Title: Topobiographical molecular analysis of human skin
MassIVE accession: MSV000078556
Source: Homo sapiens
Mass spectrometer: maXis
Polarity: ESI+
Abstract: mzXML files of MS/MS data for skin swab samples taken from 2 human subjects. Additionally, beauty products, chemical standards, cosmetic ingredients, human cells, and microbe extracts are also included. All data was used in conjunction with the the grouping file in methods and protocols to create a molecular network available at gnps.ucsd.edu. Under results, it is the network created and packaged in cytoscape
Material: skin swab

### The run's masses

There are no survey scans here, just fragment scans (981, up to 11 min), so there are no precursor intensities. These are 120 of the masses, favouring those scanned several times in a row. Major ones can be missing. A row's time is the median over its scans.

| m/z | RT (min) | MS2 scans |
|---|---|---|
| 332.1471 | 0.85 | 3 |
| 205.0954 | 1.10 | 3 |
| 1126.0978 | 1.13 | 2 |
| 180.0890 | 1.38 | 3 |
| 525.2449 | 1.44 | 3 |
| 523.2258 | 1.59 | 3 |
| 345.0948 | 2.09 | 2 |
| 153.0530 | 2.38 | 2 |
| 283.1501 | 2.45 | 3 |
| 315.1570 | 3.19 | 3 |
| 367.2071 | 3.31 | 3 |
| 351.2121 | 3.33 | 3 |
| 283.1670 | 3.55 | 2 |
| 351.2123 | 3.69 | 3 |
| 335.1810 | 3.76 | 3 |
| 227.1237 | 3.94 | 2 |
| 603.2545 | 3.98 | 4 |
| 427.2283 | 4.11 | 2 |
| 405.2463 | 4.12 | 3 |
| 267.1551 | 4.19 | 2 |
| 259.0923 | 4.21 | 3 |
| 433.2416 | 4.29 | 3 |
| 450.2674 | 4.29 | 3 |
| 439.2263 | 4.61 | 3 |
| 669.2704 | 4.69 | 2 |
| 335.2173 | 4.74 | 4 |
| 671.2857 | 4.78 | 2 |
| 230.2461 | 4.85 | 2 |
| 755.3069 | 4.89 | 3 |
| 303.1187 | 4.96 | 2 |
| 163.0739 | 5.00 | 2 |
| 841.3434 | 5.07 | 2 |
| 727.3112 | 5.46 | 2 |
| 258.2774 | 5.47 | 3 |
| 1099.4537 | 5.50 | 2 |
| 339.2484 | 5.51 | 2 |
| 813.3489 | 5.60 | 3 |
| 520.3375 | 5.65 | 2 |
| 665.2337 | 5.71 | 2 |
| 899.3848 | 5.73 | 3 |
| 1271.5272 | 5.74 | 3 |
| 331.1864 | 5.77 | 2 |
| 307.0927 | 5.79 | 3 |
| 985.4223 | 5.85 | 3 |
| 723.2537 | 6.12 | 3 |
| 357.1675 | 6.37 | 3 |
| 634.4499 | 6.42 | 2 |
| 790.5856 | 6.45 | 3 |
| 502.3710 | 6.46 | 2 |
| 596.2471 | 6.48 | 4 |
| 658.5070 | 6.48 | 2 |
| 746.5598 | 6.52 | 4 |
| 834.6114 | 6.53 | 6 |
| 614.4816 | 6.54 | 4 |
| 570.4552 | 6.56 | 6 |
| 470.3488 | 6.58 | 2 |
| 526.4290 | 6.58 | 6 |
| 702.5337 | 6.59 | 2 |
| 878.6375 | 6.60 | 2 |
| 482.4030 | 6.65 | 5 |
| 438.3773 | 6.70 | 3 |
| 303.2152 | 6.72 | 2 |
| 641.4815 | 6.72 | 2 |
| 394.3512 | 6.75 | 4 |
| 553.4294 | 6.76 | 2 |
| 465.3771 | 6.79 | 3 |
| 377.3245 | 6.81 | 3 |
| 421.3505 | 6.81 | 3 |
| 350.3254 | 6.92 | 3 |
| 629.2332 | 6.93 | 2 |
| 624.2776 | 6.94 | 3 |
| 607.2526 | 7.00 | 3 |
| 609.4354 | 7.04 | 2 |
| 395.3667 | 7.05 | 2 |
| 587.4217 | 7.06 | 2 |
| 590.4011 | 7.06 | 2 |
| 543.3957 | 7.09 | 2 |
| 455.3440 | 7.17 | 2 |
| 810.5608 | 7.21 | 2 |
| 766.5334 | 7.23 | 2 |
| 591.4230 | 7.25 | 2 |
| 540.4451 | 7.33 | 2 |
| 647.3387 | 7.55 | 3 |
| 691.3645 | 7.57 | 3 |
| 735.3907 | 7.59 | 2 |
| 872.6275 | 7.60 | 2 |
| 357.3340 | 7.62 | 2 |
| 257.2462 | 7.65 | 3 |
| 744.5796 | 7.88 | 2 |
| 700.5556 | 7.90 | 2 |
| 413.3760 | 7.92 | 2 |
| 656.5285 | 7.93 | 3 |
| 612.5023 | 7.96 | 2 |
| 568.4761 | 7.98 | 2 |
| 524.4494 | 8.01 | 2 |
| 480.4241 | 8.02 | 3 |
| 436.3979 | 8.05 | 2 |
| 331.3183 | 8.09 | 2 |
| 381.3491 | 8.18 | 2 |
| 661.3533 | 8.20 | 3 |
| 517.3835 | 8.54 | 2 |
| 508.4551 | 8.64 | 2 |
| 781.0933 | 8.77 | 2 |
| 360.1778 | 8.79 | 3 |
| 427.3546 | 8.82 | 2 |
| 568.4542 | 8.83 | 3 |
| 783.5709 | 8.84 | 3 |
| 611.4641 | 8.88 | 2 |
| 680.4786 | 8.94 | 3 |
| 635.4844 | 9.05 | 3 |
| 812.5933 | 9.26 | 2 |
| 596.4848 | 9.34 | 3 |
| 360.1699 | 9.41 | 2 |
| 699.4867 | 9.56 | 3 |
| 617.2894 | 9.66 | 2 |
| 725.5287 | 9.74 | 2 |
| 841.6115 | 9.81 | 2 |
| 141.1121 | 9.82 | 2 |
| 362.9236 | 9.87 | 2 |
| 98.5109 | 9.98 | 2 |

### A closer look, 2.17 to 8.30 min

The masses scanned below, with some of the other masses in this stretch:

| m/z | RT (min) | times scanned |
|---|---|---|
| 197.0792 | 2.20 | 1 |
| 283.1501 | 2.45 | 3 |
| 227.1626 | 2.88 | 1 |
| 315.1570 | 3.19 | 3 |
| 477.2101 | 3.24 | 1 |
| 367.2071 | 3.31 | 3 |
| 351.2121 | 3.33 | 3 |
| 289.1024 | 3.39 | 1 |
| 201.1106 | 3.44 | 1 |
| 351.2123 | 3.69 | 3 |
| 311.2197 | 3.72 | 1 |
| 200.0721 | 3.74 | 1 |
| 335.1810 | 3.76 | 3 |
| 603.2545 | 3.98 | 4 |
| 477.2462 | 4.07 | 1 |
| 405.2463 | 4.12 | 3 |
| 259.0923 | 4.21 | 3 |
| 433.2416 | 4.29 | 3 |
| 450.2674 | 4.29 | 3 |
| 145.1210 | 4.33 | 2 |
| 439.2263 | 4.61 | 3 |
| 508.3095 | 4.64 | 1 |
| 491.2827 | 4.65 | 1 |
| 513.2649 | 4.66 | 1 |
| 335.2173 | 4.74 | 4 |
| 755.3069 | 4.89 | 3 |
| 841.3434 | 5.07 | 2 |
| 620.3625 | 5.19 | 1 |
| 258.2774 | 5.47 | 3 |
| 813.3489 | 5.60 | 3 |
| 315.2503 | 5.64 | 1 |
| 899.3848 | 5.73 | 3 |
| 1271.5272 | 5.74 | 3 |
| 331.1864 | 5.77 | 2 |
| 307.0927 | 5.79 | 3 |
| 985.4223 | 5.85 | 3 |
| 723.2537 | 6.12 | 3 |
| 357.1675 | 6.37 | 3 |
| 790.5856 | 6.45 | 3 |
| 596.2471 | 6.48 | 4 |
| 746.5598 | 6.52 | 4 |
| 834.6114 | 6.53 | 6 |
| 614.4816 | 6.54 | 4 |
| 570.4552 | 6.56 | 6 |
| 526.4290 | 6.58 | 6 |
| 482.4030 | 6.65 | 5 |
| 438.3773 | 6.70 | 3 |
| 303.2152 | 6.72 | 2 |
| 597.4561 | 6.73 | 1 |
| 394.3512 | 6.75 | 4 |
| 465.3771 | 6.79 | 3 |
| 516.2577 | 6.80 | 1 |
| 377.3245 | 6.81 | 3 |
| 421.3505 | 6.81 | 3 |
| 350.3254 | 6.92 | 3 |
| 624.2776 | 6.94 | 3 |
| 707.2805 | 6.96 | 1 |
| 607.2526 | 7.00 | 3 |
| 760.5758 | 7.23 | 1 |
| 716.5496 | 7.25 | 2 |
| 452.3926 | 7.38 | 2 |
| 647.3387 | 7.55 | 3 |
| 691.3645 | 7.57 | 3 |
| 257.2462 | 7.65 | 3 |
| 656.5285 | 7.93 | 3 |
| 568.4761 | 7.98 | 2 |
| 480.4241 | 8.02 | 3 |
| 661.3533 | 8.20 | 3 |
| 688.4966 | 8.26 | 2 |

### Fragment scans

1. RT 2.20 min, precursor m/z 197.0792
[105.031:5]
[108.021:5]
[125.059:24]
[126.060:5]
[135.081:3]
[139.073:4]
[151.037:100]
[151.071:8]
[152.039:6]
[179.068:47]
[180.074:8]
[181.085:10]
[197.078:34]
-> C10H13O4+; most likely C10H12O4 as [M+H]+. No structure assigned. Estimated probability 0.94.
Possible structures for C10H12O4 [M+H]+ (probability): beta-Hydroxypropiovanillone, COc1cc(C(=O)CCO)ccc1O 34%; Ethyl vanillate, CCOC(=O)c1ccc(O)c(OC)c1 7%; 2,4'-dihydroxy-3'-methoxypropiophenone, COc1cc(C(=O)C(C)O)ccc1O 3%; none of these 56%
Peak assignments: 105.031 C7H5O+ (loss of C3H8O3); 125.059 C7H9O2+ (loss of C3H4O2); 151.037 C8H7O3+ (loss of C2H6O); 179.068 C10H11O3+ (loss of H2O); 197.078 C10H13O4+ precursor

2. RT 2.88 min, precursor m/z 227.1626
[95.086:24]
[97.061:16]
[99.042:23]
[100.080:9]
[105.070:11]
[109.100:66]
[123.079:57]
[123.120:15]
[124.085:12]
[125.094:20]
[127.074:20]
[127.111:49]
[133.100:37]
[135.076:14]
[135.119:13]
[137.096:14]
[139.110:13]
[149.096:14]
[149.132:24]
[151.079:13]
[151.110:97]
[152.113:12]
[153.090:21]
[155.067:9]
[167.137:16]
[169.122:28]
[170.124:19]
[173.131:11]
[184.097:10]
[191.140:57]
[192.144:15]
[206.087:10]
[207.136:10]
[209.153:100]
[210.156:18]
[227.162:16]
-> C13H23O3+; most likely C13H22O3 as [M+H]+. No structure assigned. Estimated probability 0.92.
Peak assignments: 95.086 C7H11+; 105.070 C8H9+; 109.100 C8H13+; 123.079 C8H11O+; 125.094 C8H13O+; 127.074 C7H11O2+; 127.111 C8H15O+; 133.100 C10H13+; 137.096 C9H13O+ (loss of C4H10O2); 139.110 C9H15O+ (loss of C4H8O2); 149.096 C10H13O+; 149.132 C11H17+ (loss of C2H6O3); 151.110 C10H15O+ (loss of C3H8O2); 153.090 C9H13O2+ (loss of C4H10O); 169.122 C10H17O2+ (loss of C3H6O); 173.131 C13H17+ (loss of 3 H2O); 191.140 C13H19O+ (loss of 2 H2O); 209.153 C13H21O2+ (loss of H2O); 227.162 C13H23O3+ precursor

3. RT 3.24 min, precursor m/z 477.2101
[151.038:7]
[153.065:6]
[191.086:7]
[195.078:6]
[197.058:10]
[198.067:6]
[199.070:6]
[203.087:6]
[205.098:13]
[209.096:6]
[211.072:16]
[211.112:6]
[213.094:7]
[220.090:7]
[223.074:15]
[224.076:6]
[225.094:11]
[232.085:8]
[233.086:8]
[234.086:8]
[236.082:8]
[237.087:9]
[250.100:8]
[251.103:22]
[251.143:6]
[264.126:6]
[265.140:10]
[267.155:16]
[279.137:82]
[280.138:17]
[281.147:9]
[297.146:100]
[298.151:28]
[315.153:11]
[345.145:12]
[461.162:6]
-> C25H33O9+; most likely C25H32O9 as [M+H]+. No structure assigned. Estimated probability 0.94.
Peak assignments: 151.038 C8H7O3+; 191.086 C15H11+; 195.078 C14H11O+; 197.058 C13H9O2+; 205.098 C16H13+; 209.096 C15H13O+; 211.072 C14H11O2+; 211.112 C15H15O+; 213.094 C7H17O7+; 223.074 C15H11O2+; 225.094 C8H17O7+; 237.087 C16H13O2+; 251.103 C17H15O2+; 251.143 C18H19O+; 265.140 C15H21O4+; 267.155 C15H23O4+; 279.137 C19H19O2+; 297.146 C19H21O3+; 345.145 C23H21O3+

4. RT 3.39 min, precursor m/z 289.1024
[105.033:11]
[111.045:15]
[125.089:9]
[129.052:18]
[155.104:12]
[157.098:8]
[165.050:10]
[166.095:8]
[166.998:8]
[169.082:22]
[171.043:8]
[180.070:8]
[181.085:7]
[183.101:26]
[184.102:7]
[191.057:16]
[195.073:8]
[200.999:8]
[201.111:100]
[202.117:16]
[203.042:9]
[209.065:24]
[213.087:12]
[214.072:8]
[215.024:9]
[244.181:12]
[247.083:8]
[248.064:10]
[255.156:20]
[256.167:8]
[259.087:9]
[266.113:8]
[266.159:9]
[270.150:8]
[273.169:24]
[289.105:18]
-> Best ion formula, uncertain: C14H18NaO5+. This ion alone may not settle the call. Estimated probability 0.82.
Peak assignments: 105.033 C7H5O+; 111.045 C6H7O2+; 129.052 C4H10NaO3+; 165.050 C7H10NaO3+; 169.082 C7H14NaO3+; 171.043 C11H7O2+; 181.085 C10H13O3+; 183.101 C10H15O3+; 201.111 C10H17O4+ (loss of C4HNaO); 213.087 C12H14NaO2+ (loss of C2H4O3); 289.105 C14H18NaO5+ precursor

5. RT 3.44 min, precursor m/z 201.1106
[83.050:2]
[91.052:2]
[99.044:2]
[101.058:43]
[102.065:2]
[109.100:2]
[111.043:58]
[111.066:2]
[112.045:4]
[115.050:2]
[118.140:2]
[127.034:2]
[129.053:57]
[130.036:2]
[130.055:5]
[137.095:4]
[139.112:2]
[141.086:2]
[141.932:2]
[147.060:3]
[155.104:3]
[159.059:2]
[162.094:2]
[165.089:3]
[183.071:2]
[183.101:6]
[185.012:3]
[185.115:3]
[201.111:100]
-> The ion is C10H17O4+. Estimated probability 1.00.
Peak assignments: 99.044 C5H7O2+; 101.058 C5H9O2+; 109.100 C8H13+ (loss of C2H4O4); 111.043 C6H7O2+ (loss of C4H10O2); 129.053 C6H9O3+ (loss of C4H8O); 137.095 C9H13O+ (loss of CH2O2 + H2O); 155.104 C9H15O2+ (loss of CH2O2); 165.089 C10H13O2+ (loss of 2 H2O); 183.101 C10H15O3+ (loss of H2O); 201.111 C10H17O4+ precursor

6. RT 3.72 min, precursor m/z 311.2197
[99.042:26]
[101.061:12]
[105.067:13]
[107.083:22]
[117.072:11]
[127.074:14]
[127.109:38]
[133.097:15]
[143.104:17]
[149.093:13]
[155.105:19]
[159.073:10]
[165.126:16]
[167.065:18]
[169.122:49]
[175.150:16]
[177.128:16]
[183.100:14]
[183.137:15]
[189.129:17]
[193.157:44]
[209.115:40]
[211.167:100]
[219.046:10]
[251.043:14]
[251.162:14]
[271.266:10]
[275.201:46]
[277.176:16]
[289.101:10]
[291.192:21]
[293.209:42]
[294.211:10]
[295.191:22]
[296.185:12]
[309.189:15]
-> The ion is C18H31O4+. Estimated probability 0.99.
Peak assignments: 99.042 C5H7O2+; 101.061 C5H9O2+; 127.074 C7H11O2+; 143.104 C8H15O2+; 155.105 C9H15O2+; 165.126 C11H17O+; 169.122 C10H17O2+; 177.128 C12H17O+; 183.100 C10H15O3+; 183.137 C11H19O2+; 193.157 C13H21O+; 209.115 C12H17O3+; 211.167 C13H23O2+; 251.162 C15H23O3+ (loss of C3H8O); 275.201 C18H27O2+ (loss of 2 H2O); 277.176 C17H25O3+; 293.209 C18H29O3+ (loss of H2O); 295.191 C17H27O4+ (loss of CH4)

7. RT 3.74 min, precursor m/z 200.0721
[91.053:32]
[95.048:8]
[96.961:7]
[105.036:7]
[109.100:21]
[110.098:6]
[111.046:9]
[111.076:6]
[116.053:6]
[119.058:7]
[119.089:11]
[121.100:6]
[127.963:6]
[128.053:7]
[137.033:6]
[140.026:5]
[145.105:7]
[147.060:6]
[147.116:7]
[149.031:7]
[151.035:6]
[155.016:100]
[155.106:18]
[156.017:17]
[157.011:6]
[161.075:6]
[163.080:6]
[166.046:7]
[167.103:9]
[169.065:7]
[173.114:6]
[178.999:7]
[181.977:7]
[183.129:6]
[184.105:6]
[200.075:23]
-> Best ion formula, uncertain: C9H14NO2S+. Estimated probability 0.61.
Peak assignments: 91.053 C7H7+; 95.048 C6H7O+; 105.036 C4H9OS+ (loss of C5H5NO); 109.100 C8H13+ (loss of CHNO2S); 116.053 C5H10NS+ (loss of C4H4O2); 121.100 C9H13+ (loss of HNO2S); 128.053 C6H10NS+ (loss of C3H4O2); 155.016 C7H7O2S+ (loss of C2H7N); 200.075 C9H14NO2S+ precursor

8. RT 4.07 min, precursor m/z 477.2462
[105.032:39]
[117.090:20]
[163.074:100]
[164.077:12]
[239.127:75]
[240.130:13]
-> The ion is C26H37O8+. Estimated probability 0.99. Likely class: Benzene and substituted derivatives.
Peak assignments: 105.032 C7H5O+; 117.090 C6H13O2+; 163.074 C10H11O2+; 239.127 C13H19O4+

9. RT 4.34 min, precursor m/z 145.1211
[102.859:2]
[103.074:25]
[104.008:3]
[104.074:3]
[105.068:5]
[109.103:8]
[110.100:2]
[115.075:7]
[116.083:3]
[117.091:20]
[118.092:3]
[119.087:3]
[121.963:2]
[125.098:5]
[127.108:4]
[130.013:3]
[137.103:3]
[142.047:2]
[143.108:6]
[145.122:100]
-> C8H17O2+; most likely C8H16O2 as [M+H]+. No structure assigned. Estimated probability 0.96. Likely class: Fatty Acyls.
Possible structures for C8H16O2 [M+H]+ (probability): Valproic acid, CCCC(CCC)C(=O)O 19%; octanoate, CCCCCCCC(=O)O 10%; Methyl heptanoate, CCCCCCC(=O)OC 7%; 2-Ethylhexanoic acid, CCCCC(CC)C(=O)O 5%; 2-Methylheptanoic acid, CCCCCC(C)C(=O)O 5%; none of these 54%
Peak assignments: 103.074 C5H11O2+ (loss of C3H6); 115.075 C6H11O2+ (loss of C2H6); 117.091 C6H13O2+ (loss of C2H4); 145.122 C8H17O2+ precursor

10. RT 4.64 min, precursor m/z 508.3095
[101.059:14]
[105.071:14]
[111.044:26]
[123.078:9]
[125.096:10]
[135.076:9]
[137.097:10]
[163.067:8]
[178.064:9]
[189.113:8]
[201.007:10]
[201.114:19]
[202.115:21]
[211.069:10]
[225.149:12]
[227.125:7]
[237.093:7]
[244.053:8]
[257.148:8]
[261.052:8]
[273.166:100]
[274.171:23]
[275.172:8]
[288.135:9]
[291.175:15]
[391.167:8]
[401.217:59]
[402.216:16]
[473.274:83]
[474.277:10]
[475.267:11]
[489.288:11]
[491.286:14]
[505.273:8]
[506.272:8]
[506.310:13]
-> C24H46NO10+; most likely C24H42O10 as [M+NH4]+. No structure assigned. Estimated probability 0.90.
Possible structures for C24H42O10 [M+NH4]+ (probability): O=C(CCCCC(=O)OCCCCOC(=O)CCCCC(=O)OCCCCO)OCCCCO 41%; none of these 59%
Peak assignments: 101.059 C5H9O2+; 105.071 C8H9+; 111.044 C6H7O2+; 123.078 C8H11O+; 125.096 C8H13O+; 137.097 C9H13O+; 178.064 C13H8N+; 225.149 C13H21O3+; 227.125 C12H19O4+; 237.093 C9H17O7+; 273.166 C14H25O5+; 291.175 C14H27O6+; 473.274 C24H41O9+ (loss of H2O + NH3); 491.286 C24H43O10+ (loss of NH3)

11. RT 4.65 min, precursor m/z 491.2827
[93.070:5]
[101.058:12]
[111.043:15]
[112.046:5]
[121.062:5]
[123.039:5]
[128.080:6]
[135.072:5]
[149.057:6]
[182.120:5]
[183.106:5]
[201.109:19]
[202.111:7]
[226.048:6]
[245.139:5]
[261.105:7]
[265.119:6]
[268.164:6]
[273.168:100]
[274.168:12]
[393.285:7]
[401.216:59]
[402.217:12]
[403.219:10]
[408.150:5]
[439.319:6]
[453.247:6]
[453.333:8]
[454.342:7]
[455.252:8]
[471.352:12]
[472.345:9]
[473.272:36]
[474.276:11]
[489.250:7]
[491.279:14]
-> Comes out with scan 10, and together they fit one molecule, C24H42O10, as [M+NH4]+ there and [M+H]+ here. [M+H]+ of C24H42O10; best candidate, uncertain: O=C(CCCCC(=O)OCCCCOC(=O)CCCCC(=O)OCCCCO)OCCCCO. Estimated probability 0.59. Likely class: Carboxylic acids and derivatives.
Possible structures for C24H42O10 [M+H]+ (probability): O=C(CCCCC(=O)OCCCCOC(=O)CCCCC(=O)OCCCCO)OCCCCO 59%; none of these 41%
Peak assignments: 93.070 C7H9+; 101.058 C5H9O2+; 111.043 C6H7O2+; 149.057 C9H9O2+; 201.109 C10H17O4+; 245.139 C12H21O5+; 265.119 C18H17O2+; 273.168 C14H25O5+; 393.285 C20H41O7+ (loss of C4H2O3); 401.216 C20H33O8+ (loss of C4H10O2); 473.272 C24H41O9+ (loss of H2O); 491.279 C24H43O10+ precursor

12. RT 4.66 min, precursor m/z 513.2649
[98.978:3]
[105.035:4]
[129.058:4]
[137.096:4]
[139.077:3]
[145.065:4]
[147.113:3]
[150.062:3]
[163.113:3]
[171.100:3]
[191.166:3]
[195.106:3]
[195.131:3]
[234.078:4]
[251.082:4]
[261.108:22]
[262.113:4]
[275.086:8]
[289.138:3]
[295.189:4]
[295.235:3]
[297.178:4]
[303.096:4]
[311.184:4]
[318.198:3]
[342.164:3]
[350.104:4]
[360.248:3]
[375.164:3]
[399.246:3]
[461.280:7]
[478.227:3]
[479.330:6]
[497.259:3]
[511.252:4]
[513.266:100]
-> Elutes with scan 11, and together they fit one molecule, C24H42O10, as [M+H]+ there and [M+Na]+ here. The ion is then C24H42NaO10+.
Peak assignments: 105.035 C7H5O+; 137.096 C9H13O+; 145.065 C10H9O+; 171.100 C9H15O3+; 289.138 C15H22NaO4+; 513.266 C24H42NaO10+ precursor

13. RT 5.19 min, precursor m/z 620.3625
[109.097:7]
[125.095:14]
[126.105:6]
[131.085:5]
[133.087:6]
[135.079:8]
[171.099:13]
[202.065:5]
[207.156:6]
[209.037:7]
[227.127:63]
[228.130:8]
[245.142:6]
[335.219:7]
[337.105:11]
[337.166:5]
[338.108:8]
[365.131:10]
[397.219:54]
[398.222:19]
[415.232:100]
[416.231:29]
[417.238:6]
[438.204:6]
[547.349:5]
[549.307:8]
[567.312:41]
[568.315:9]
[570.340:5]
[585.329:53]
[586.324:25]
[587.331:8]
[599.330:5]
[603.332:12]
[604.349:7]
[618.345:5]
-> The ion is C30H54NO12+. Estimated probability 0.97.
Peak assignments: 125.095 C8H13O+; 131.085 C10H11+; 133.087 C6H13O3+; 135.079 C9H11O+; 171.099 C9H15O3+; 202.065 C15H8N+; 207.156 C10H23O4+; 227.127 C12H19O4+; 335.219 C20H31O4+; 337.105 C20H17O5+; 338.108 C12H20NO10+; 397.219 C21H33O7+; 415.232 C21H35O8+; 547.349 C28H51O10+ (loss of C2H3NO2); 549.307 C30H45O9+; 567.312 C30H47O10+ (loss of 2 H2O + NH3); 570.340 C26H52NO12+ (loss of C4H2); 585.329 C30H49O11+ (loss of H2O + NH3); 586.324 C29H48NO11+; 603.332 C30H51O12+ (loss of NH3)

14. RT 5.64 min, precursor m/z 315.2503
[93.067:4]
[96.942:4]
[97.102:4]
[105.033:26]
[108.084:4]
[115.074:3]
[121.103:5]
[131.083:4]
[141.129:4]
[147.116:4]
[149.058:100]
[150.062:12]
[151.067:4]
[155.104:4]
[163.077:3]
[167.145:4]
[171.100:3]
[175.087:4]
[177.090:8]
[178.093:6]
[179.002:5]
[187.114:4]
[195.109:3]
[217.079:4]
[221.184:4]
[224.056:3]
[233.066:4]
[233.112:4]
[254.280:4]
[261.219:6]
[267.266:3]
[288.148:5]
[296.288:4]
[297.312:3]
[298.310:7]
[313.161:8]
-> Best ion formula, uncertain: C18H35O4+. A better scan would help confirm this.

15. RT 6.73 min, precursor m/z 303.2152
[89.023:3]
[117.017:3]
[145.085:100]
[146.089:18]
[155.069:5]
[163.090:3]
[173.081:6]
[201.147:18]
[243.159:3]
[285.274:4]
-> C16H31O5+; most likely C16H30O5 as [M+H]+. No structure assigned. Estimated probability 0.95. Likely class: Fatty Acyls.
Possible structures for C16H30O5 [M+H]+ (probability): dibutyl 2-butoxybutanedioate, CCCCOC(=O)CC(OCCCC)C(=O)OCCCC 50%; bis(2-methylpropyl) 2-(2-methylpropoxy)butanedioate, CC(C)COC(=O)CC(OCC(C)C)C(=O)OCC(C)C 15%; none of these 35%
Peak assignments: 145.085 C7H13O3+; 155.069 C8H11O3+; 173.081 C8H13O4+; 201.147 C11H21O3+

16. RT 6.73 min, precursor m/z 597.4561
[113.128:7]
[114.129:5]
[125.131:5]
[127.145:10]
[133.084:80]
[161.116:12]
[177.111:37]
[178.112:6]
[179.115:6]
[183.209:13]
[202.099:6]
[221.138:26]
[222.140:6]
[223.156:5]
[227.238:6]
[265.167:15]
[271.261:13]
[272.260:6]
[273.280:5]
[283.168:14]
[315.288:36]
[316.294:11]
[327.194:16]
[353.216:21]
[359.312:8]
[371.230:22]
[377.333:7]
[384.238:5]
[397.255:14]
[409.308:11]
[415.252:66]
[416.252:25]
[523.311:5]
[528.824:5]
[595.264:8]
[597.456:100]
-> C31H65O10+; most likely C31H64O10 as [M+H]+. No structure assigned. Estimated probability 0.91. Likely class: Organooxygen compounds.
Possible structures for C31H64O10 [M+H]+ (probability): CCCCCCCCCCCCCOCCOCCOCCOCCOCCOCCOCCOCCOCCO 16%; CC(C)CCCCCCCCCCOCCOCCOCCOCCOCCOCCOCCOCCOCCO 5%; none of these 79%
Peak assignments: 125.131 C9H17+; 133.084 C6H13O3+; 161.116 C8H17O3+; 177.111 C8H17O4+; 183.209 C13H27+; 221.138 C10H21O5+; 227.238 C15H31O+; 271.261 C17H35O2+; 273.280 C17H37O2+; 283.168 C19H23O2+; 315.288 C19H39O3+; 353.216 C16H33O8+; 359.312 C21H43O4+; 371.230 C16H35O9+; 415.252 C18H39O10+; 597.456 C31H65O10+ precursor

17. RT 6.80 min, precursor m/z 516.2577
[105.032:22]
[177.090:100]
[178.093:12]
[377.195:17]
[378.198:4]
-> C28H38NO8+; most likely C28H34O8 as [M+NH4]+. No structure assigned. Estimated probability 0.91. Likely class: Benzene and substituted derivatives.
Peak assignments: 105.032 C7H5O+; 177.090 C11H13O2+; 377.195 C21H29O6+

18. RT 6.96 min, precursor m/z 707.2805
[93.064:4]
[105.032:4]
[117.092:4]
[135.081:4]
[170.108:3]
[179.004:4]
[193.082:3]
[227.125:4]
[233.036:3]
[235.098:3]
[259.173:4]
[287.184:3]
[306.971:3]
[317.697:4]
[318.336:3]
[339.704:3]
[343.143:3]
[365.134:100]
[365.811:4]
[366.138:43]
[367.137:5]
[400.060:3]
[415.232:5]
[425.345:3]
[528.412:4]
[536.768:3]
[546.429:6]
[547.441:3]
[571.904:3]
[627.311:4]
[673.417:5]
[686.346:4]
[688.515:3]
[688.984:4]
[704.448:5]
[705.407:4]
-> C40H44NaO10+; most likely C20H22O5 as [2M+Na]+. No structure assigned. This ion alone may not settle the call. Estimated probability 0.81.
Peak assignments: 135.081 C9H11O+

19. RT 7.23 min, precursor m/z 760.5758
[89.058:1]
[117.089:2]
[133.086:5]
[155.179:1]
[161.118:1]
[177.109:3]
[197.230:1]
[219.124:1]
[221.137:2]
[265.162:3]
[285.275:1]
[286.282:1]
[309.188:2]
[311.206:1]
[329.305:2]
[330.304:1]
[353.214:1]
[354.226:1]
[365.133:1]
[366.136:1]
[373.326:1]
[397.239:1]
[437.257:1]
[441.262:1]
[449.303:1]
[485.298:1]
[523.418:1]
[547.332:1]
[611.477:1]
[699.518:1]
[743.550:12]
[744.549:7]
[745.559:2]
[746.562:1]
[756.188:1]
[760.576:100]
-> The ion is C38H82NO13+. Estimated probability 0.94.
Peak assignments: 89.058 C4H9O2+; 117.089 C6H13O2+; 133.086 C6H13O3+; 155.179 C11H23+; 177.109 C8H17O4+; 221.137 C10H21O5+; 265.162 C12H25O6+; 285.275 C18H37O2+; 309.188 C14H29O7+; 311.206 C14H31O7+; 329.305 C20H41O3+; 353.214 C16H33O8+; 354.226 C19H32NO5+; 373.326 C22H45O4+; 523.418 C28H59O8+; 547.332 C24H51O13+; 699.518 C36H75O12+ (loss of C2H7NO); 743.550 C38H79O13+ (loss of NH3); 744.549 C37H78NO13+ (loss of CH4); 760.576 C38H82NO13+ precursor

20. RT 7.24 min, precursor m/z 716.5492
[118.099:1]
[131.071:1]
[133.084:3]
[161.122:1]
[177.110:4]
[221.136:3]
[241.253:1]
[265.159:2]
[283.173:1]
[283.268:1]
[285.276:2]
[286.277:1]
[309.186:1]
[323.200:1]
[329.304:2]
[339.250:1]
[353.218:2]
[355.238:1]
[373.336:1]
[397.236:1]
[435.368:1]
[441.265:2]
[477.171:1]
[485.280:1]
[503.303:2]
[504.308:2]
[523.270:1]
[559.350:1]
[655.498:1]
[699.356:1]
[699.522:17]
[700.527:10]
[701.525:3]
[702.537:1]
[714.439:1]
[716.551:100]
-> C36H78NO12+; most likely C36H74O12 as [M+NH4]+. No structure assigned. Estimated probability 0.95. Likely class: Organooxygen compounds.
Possible structures for C36H74O12 [M+NH4]+ (probability): CCCCCCCCCCCCCCOCCOCCOCCOCCOCCOCCOCCOCCOCCOCCOCCO 52%; none of these 48%
Peak assignments: 133.084 C6H13O3+; 177.110 C8H17O4+; 221.136 C10H21O5+; 241.253 C16H33O+; 265.159 C19H21O+; 285.276 C18H37O2+; 329.304 C20H41O3+; 503.303 C22H47O12+; 699.522 C36H75O12+ (loss of NH3); 716.551 C36H78NO12+ precursor

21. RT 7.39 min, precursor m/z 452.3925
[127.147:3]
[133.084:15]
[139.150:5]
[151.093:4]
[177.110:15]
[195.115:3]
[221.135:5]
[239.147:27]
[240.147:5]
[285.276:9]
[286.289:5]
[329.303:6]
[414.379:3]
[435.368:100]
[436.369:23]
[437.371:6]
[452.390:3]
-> C24H54NO6+; most likely C24H50O6 as [M+NH4]+. No structure assigned. Estimated probability 0.95. Likely class: Organooxygen compounds.
Possible structures for C24H50O6 [M+NH4]+ (probability): CCCCCCCCCCCCCCOCCOCCOCCOCCOCCO 52%; none of these 48%
Peak assignments: 239.147 C10H23O6+; 435.368 C24H51O6+ (loss of NH3); 452.390 C24H54NO6+ precursor

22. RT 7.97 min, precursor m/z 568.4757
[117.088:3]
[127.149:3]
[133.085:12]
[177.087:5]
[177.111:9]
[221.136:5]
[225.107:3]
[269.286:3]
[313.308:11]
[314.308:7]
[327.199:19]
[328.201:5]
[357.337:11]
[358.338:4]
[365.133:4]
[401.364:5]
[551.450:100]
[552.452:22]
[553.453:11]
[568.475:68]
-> C30H66NO8+; most likely C30H62O8 as [M+NH4]+. No structure assigned. Estimated probability 0.95. Likely class: Organooxygen compounds.
Possible structures for C30H62O8 [M+NH4]+ (probability): CCCCCCCCCCCCCCCCOCCOCCOCCOCCOCCOCCOCCO 52%; CCCCCCCCC(CCCCCC)COCCOCCOCCOCCOCCOCCOCCO 4%; none of these 44%
Peak assignments: 327.199 C14H31O8+; 551.450 C30H63O8+ (loss of NH3); 568.475 C30H66NO8+ precursor

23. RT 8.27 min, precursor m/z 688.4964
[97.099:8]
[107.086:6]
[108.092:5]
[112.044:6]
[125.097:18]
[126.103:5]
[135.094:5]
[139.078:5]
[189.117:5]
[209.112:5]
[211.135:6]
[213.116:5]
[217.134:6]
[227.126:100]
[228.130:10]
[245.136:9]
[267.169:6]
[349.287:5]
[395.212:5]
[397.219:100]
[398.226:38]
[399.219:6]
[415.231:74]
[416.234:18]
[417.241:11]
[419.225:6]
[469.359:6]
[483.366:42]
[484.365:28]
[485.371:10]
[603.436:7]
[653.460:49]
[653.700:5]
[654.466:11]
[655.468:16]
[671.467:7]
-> The ion is C37H70NO10+. Estimated probability 0.96. Likely class: Glycerolipids.
Peak assignments: 97.099 C7H13+; 107.086 C8H11+; 125.097 C8H13O+; 227.126 C12H19O4+; 245.136 C12H21O5+; 349.287 C26H37+; 399.219 C17H35O10+; 415.231 C21H35O8+; 417.241 C21H37O8+; 419.225 C20H35O9+; 483.366 C28H51O6+; 484.365 C27H50NO6+; 653.460 C37H65O9+ (loss of H2O + NH3); 671.467 C37H67O10+ (loss of NH3)

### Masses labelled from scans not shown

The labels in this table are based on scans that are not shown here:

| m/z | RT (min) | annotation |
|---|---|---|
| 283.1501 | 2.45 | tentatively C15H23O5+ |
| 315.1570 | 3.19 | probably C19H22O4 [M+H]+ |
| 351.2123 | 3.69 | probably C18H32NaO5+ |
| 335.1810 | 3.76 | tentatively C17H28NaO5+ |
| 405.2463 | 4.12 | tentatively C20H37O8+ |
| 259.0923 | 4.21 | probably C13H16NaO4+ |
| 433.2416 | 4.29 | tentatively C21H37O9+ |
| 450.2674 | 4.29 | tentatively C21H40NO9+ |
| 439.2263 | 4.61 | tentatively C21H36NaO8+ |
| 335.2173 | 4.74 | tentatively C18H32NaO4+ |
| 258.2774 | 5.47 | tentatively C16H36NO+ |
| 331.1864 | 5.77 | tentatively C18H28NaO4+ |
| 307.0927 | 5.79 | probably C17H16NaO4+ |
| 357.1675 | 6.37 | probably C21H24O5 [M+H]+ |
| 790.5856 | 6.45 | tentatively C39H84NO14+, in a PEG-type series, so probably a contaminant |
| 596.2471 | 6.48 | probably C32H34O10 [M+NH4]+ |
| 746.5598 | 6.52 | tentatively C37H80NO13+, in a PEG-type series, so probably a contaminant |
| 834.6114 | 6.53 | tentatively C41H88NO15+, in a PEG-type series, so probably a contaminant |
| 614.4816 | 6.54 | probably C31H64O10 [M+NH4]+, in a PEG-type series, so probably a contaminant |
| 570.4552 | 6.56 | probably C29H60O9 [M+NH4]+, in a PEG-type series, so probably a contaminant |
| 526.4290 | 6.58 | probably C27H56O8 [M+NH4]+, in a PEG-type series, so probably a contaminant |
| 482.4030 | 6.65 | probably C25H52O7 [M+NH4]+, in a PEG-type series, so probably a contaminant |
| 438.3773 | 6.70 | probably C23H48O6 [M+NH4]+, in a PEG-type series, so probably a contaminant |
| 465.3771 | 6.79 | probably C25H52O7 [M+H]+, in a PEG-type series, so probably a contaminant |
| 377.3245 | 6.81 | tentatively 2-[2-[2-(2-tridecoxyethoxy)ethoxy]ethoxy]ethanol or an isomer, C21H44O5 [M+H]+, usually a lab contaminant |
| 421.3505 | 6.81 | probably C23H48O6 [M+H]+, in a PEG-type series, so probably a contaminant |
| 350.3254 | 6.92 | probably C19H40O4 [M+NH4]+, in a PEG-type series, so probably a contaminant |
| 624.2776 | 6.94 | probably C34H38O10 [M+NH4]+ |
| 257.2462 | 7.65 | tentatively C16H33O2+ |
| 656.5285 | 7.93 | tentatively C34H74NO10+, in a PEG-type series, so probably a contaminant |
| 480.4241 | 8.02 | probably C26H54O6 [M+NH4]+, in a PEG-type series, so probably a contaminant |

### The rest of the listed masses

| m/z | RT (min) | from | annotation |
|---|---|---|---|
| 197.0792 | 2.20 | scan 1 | probably C10H12O4 [M+H]+ |
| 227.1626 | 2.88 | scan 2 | probably C13H22O3 [M+H]+ |
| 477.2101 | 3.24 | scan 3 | probably C25H32O9 [M+H]+ |
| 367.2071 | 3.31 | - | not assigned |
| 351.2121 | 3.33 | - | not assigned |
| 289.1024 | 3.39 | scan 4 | tentatively C14H18NaO5+ |
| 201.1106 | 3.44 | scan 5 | C10H17O4+ |
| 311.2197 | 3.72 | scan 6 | C18H31O4+ |
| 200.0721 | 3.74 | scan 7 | tentatively C9H14NO2S+ |
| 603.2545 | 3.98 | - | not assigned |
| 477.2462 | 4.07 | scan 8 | C26H37O8+ |
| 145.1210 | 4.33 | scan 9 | probably C8H16O2 [M+H]+ |
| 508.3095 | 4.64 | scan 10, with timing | probably [M+NH4]+ of the molecule that gives 491.2827 (C24H42O10), usually a lab contaminant |
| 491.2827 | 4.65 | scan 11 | tentatively O=C(CCCCC(=O)OCCCCOC(=O)CCCCC(=O)OCCCCO)OCCCCO, C24H42O10 [M+H]+, usually a lab contaminant |
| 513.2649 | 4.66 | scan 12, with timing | probably [M+Na]+ of the molecule that gives 491.2827 (C24H42O10), usually a lab contaminant |
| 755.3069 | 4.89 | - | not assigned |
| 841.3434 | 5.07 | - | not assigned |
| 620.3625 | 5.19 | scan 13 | C30H54NO12+ |
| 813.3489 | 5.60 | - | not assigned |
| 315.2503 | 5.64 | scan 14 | tentatively C18H35O4+ |
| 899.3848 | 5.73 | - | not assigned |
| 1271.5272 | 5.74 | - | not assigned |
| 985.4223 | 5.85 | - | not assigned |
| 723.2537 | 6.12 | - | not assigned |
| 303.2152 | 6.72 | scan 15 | probably C16H30O5 [M+H]+ |
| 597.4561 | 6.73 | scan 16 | probably C31H64O10 [M+H]+, in a PEG-type series, so probably a contaminant |
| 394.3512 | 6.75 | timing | probably [M+NH4]+ of the molecule that gives 377.3245 (C21H44O5), usually a lab contaminant |
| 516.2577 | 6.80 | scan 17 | probably C28H34O8 [M+NH4]+ |
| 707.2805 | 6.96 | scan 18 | probably C20H22O5 [2M+Na]+ |
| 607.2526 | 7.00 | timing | probably [M+H]+ of the molecule that gives 624.2776 (C34H38O10) |
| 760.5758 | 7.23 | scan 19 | C38H82NO13+ |
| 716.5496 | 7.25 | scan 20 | probably C36H74O12 [M+NH4]+ |
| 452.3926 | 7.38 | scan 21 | probably C24H50O6 [M+NH4]+, in a PEG-type series, so probably a contaminant |
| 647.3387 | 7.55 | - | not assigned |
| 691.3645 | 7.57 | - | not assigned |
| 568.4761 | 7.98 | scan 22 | probably C30H62O8 [M+NH4]+, in a PEG-type series, so probably a contaminant |
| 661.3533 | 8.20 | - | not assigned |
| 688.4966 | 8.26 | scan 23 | C37H70NO10+ |

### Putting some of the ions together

- At 4.65 min, 3 masses probably come from one molecule, tentatively O=C(CCCCC(=O)OCCCCOC(=O)CCCCC(=O)OCCCCO)OCCCCO (C24H42O10), usually a lab contaminant: 491.2827 [M+H]+, 513.2649 [M+Na]+ and 508.3095 [M+NH4]+.
- At 6.81 min, 2 masses probably come from one molecule, tentatively 2-[2-[2-(2-tridecoxyethoxy)ethoxy]ethoxy]ethanol or an isomer (C21H44O5), usually a lab contaminant: 377.3245 [M+H]+ and 394.3512 [M+NH4]+.
- At 6.94 min, 2 masses probably come from one molecule, C34H38O10: 624.2776 [M+NH4]+ and 607.2526 [M+H]+.